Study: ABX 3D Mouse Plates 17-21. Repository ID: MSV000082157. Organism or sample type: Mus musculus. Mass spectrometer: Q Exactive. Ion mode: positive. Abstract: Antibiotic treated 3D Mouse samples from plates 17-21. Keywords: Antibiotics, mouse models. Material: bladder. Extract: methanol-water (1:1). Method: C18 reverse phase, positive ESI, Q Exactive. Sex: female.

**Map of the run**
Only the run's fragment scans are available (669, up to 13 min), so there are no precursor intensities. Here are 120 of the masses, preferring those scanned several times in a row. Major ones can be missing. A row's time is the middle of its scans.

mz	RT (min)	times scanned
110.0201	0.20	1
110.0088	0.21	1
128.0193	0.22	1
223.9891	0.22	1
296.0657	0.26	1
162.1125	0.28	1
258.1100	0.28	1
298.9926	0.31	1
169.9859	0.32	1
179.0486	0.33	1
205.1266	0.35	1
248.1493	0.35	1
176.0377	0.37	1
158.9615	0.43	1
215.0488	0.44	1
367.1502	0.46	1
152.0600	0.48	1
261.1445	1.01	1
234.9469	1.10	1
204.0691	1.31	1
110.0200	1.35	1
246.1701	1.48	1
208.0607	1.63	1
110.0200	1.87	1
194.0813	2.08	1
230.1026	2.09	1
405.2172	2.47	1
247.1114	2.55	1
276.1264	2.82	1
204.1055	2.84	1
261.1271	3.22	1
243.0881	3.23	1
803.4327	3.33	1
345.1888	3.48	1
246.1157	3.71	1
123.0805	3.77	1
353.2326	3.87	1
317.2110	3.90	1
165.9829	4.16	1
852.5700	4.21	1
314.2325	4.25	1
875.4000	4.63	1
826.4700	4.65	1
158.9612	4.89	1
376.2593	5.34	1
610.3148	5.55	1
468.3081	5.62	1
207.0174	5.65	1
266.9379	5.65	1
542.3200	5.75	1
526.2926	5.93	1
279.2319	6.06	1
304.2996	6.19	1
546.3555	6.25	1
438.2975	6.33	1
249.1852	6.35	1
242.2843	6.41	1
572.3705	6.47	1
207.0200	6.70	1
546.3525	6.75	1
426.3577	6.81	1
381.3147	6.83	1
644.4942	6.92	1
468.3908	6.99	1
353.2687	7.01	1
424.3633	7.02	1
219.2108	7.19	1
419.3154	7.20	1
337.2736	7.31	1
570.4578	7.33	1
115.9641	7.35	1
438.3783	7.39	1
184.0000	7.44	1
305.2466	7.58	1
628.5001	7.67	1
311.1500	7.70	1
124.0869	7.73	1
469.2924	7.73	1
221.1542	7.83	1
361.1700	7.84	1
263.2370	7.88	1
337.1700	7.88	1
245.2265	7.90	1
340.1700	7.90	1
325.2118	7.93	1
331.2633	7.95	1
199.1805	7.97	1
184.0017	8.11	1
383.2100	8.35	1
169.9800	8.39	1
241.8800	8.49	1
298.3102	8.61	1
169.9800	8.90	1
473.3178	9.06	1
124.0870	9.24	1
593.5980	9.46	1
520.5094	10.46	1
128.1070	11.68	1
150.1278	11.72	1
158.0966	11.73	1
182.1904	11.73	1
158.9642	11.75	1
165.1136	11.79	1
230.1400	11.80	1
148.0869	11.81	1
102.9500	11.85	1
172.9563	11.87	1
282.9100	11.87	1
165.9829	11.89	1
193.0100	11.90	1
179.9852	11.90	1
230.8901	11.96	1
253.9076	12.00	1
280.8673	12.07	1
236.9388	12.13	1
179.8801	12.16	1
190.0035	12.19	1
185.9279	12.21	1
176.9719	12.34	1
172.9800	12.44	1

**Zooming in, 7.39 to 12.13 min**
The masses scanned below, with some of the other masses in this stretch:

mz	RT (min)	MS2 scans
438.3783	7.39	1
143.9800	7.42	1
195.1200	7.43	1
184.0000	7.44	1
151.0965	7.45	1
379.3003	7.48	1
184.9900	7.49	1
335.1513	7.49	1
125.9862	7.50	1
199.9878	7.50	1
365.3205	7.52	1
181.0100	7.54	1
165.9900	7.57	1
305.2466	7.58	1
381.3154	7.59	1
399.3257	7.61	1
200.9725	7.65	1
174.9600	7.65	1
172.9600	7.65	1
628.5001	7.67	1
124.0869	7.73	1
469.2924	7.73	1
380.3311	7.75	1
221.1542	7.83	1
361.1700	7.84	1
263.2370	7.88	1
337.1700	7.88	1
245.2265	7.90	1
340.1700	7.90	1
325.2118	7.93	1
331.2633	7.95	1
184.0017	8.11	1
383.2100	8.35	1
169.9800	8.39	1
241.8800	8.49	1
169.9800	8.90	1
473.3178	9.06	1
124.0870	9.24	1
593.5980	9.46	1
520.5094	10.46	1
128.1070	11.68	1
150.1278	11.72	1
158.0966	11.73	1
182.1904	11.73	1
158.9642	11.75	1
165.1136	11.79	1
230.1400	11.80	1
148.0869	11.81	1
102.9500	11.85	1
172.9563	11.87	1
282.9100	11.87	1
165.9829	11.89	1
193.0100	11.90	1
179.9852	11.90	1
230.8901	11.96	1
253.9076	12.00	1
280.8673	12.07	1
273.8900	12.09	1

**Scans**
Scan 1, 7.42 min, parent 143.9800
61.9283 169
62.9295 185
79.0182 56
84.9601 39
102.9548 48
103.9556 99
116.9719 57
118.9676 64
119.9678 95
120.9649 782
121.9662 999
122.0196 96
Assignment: Likely inorganic or metal-containing ion.

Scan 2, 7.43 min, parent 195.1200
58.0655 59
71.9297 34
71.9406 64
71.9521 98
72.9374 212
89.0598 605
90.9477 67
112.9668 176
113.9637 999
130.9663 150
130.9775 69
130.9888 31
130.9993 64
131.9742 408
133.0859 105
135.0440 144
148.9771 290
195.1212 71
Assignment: No confident match or formula.

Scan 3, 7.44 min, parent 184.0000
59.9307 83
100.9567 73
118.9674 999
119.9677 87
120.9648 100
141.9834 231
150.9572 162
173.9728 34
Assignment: Likely inorganic or metal-containing ion.

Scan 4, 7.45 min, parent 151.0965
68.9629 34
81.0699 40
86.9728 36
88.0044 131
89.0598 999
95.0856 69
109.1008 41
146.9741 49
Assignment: Likely Triethylene glycol, OCCOCCOCCO (C6H14O4, [M+H]+). Class: Organooxygen compounds.
Candidates for C6H14O4 [M+H]+, with the chance of each:
  Triethylene glycol, OCCOCCOCCO 0.82
  none of these 0.18
Annotated peaks:
  89.0598 C4H9O2+ (*CCOCCO)

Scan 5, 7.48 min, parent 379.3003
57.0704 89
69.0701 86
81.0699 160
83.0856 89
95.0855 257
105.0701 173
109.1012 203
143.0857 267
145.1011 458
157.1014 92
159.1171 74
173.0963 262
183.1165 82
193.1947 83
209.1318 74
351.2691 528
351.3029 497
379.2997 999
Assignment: Ion C27H39O+, likely [M+H-2H2O]+ of C27H42O3; structure open.
Annotated peaks:
  57.0704 C4H9+
  69.0701 C5H9+
  81.0699 C6H9+
  83.0856 C6H11+
  95.0855 C7H11+
  105.0701 C8H9+
  109.1012 C8H13+
  143.0857 C11H11+
  145.1011 C11H13+
  157.1014 C12H13+
  159.1171 C12H15+
  173.0963 C12H13O+
  183.1165 C14H15+
  193.1947 C14H25+
  209.1318 C16H17+
  351.2691 C25H35O+ (C2H4 lost)
  379.2997 precursor

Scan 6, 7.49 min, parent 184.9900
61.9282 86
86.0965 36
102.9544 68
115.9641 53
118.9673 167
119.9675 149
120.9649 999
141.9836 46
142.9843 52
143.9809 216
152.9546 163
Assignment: Likely inorganic or metal-containing ion.

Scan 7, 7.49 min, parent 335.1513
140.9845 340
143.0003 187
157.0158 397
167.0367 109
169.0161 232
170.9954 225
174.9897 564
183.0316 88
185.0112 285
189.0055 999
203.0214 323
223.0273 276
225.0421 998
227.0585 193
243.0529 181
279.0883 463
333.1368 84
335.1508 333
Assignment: Likely nickel adduct ion: NiC16H27N3O+. This scan alone may not settle the call.

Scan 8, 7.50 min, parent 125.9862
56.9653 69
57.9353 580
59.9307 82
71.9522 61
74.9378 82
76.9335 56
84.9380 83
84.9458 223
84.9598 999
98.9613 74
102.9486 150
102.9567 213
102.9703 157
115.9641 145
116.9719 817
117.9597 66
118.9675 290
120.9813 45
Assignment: Likely inorganic or metal-containing ion.

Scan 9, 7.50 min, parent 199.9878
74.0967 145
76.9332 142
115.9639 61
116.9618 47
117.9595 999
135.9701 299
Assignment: Likely inorganic or metal-containing ion.

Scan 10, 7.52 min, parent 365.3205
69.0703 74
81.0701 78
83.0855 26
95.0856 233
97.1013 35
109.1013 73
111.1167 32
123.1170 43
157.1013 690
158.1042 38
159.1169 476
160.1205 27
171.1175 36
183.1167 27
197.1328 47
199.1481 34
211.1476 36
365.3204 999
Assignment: Tentative composition C27H41+.
Annotated peaks:
  69.0703 C5H9+
  81.0701 C6H9+
  95.0856 C7H11+
  97.1013 C7H13+
  109.1013 C8H13+
  111.1167 C8H15+
  123.1170 C9H15+
  157.1013 C12H13+
  159.1169 C12H15+
  171.1175 C13H15+
  197.1328 C15H17+
  199.1481 C15H19+
  211.1476 C16H19+
  365.3204 precursor

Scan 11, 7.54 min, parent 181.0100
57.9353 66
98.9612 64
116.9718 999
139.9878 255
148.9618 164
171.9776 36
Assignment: Likely inorganic or metal-containing ion.

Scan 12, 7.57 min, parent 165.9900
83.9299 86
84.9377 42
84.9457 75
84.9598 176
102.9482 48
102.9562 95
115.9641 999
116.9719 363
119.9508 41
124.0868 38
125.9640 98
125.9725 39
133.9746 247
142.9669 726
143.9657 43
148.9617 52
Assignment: Likely inorganic or metal-containing ion.

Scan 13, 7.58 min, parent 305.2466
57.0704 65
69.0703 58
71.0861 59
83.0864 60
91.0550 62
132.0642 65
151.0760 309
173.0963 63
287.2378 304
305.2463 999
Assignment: Tentative composition C20H33O2+.
Annotated peaks:
  57.0704 C4H9+
  69.0703 C5H9+
  71.0861 C5H11+
  83.0864 C6H11+
  91.0550 C7H7+
  151.0760 C9H11O2+
  287.2378 C20H31O+ (H2O lost)
  305.2463 precursor

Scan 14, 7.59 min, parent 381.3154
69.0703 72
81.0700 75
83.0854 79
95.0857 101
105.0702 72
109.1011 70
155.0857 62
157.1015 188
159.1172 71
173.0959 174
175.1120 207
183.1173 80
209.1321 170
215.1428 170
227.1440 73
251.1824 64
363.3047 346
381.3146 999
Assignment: Ion formula C27H41O+; adduct and structure open. This scan alone may not settle the call.
Annotated peaks:
  69.0703 C5H9+
  81.0700 C6H9+
  83.0854 C6H11+
  95.0857 C7H11+
  105.0702 C8H9+
  109.1011 C8H13+
  155.0857 C12H11+
  157.1015 C12H13+
  159.1172 C12H15+
  173.0959 C12H13O+
  175.1120 C12H15O+
  183.1173 C14H15+
  209.1321 C16H17+
  215.1428 C15H19O+
  227.1440 C16H19O+
  363.3047 C27H39+ (H2O lost)
  381.3146 precursor

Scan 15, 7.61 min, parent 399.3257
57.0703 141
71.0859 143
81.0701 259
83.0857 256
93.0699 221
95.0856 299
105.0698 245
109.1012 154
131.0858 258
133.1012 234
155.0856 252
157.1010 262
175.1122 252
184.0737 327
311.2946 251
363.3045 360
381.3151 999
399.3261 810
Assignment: Mass differences fit H2O to 381.3151, 2 H2O to 363.3045. Fragments with one fitting formula: 157.1010 C12H13+, 155.0856 C12H11+, 133.1012 C10H13+, 131.0858 C10H11+, 109.1012 C8H13+, 105.0698 C8H9+, 95.0856 C7H11+, 93.0699 C7H9+, 83.0857 C6H11+, 81.0701 C6H9+, 71.0859 C5H11+, 57.0703 C4H9+.

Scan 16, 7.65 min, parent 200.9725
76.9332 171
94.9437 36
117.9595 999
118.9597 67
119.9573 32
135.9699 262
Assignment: Likely inorganic or metal-containing ion.

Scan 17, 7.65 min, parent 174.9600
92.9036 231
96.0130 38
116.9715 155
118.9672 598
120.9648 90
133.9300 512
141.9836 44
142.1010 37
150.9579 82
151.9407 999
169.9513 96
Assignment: Likely inorganic or metal-containing ion.

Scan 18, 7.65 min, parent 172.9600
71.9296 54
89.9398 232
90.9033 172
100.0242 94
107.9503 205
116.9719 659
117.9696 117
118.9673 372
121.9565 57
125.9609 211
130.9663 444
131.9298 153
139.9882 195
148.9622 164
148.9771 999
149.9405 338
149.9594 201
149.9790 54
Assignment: Likely inorganic or metal-containing ion.

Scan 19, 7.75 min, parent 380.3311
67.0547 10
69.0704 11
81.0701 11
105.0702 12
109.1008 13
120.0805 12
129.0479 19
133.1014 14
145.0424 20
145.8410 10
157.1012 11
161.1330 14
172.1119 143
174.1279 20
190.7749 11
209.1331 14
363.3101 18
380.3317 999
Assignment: Tentative composition C27H42N+.
Candidates for C27H41N [M+H]+, with the chance of each:
  CCCCC1CCC(c2ccc(C3CCC(C#N)(CCCC)CC3)cc2)CC1 0.08
  C=C1NC(CC(C)C)C(=C)C1=CC1C(C(C)=CC)C=CC2CC(C)CC(C)C21 0.07
  CCCCCC1CCC(c2ccc(C3CCC(CCC)CC3)cc2)CC1C#N 0.06
  CCCCCC1CCC(c2ccc(C3CCC(C#N)(CCC)CC3)cc2)CC1 0.06
  4-[4-(4-heptyl-4-methylcyclohexyl)cyclohexyl]benzonitrile, CCCCCCCC1(C)CCC(C2CCC(c3ccc(C#N)cc3)CC2)CC1 0.05
  none of these 0.68
Annotated peaks:
  67.0547 C5H7+
  69.0704 C5H9+
  81.0701 C6H9+
  105.0702 C8H9+
  109.1008 C8H13+
  120.0805 C8H10N+
  133.1014 C10H13+
  157.1012 C12H13+
  161.1330 C12H17+
  172.1119 C12H14N+
  174.1279 C12H16N+
  209.1331 C16H17+
  380.3317 precursor

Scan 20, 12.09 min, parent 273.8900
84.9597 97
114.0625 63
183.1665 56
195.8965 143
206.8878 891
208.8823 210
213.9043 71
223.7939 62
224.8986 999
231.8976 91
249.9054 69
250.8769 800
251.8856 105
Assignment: Likely inorganic or metal-containing ion.

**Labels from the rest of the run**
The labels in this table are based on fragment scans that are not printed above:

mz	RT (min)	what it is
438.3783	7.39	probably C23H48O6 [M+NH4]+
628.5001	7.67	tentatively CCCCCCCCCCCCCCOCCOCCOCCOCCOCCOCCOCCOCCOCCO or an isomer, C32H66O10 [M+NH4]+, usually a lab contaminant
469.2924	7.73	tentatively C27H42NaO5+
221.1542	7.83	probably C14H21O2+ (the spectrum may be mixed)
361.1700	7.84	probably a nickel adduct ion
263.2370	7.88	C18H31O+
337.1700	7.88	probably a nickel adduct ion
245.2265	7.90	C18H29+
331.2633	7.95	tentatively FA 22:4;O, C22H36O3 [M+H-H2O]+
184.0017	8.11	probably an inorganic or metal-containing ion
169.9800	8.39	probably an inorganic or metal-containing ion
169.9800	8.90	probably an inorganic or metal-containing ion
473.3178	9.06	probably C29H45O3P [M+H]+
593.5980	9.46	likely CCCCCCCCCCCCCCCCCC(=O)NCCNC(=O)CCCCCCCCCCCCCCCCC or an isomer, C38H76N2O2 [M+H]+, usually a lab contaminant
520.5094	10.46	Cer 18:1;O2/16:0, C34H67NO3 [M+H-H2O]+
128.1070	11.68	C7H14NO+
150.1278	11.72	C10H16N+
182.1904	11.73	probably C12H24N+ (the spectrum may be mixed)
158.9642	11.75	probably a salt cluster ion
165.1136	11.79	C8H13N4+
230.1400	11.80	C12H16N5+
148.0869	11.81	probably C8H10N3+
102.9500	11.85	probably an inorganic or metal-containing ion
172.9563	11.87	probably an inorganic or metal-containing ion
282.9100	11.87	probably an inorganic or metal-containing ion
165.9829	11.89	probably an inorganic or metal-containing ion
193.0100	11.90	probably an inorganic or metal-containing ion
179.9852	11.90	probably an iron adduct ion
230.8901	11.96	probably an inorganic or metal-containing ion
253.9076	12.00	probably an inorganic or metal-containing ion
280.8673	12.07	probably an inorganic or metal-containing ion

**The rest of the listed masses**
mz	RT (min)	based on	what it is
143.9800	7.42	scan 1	probably an inorganic or metal-containing ion
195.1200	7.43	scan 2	unlabelled
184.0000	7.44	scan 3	probably an inorganic or metal-containing ion
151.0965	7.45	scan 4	likely Triethylene glycol, C6H14O4 [M+H]+, usually a lab contaminant
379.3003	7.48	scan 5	probably C27H42O3 [M+H-2H2O]+
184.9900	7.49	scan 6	probably an inorganic or metal-containing ion
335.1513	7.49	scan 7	probably a nickel adduct ion
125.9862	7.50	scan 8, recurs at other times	probably an inorganic or metal-containing ion (perhaps background, or a peak's tail)
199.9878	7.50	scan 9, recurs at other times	probably an inorganic or metal-containing ion (perhaps background, or a peak's tail)
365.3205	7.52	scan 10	tentatively C27H41+
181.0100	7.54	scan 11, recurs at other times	probably an inorganic or metal-containing ion (perhaps background, or a peak's tail)
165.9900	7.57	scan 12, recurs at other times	probably an inorganic or metal-containing ion (perhaps background, or a peak's tail)
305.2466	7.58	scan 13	tentatively C20H33O2+
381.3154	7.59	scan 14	probably C27H41O+
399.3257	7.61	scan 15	unlabelled
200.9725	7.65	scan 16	probably an inorganic or metal-containing ion
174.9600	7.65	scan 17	probably an inorganic or metal-containing ion
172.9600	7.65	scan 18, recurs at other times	probably an inorganic or metal-containing ion (perhaps background, or a peak's tail)
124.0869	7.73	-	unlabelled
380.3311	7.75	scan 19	tentatively C27H42N+
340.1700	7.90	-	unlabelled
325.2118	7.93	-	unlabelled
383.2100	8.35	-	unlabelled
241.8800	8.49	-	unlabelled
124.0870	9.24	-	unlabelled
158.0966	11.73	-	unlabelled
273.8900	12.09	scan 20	probably an inorganic or metal-containing ion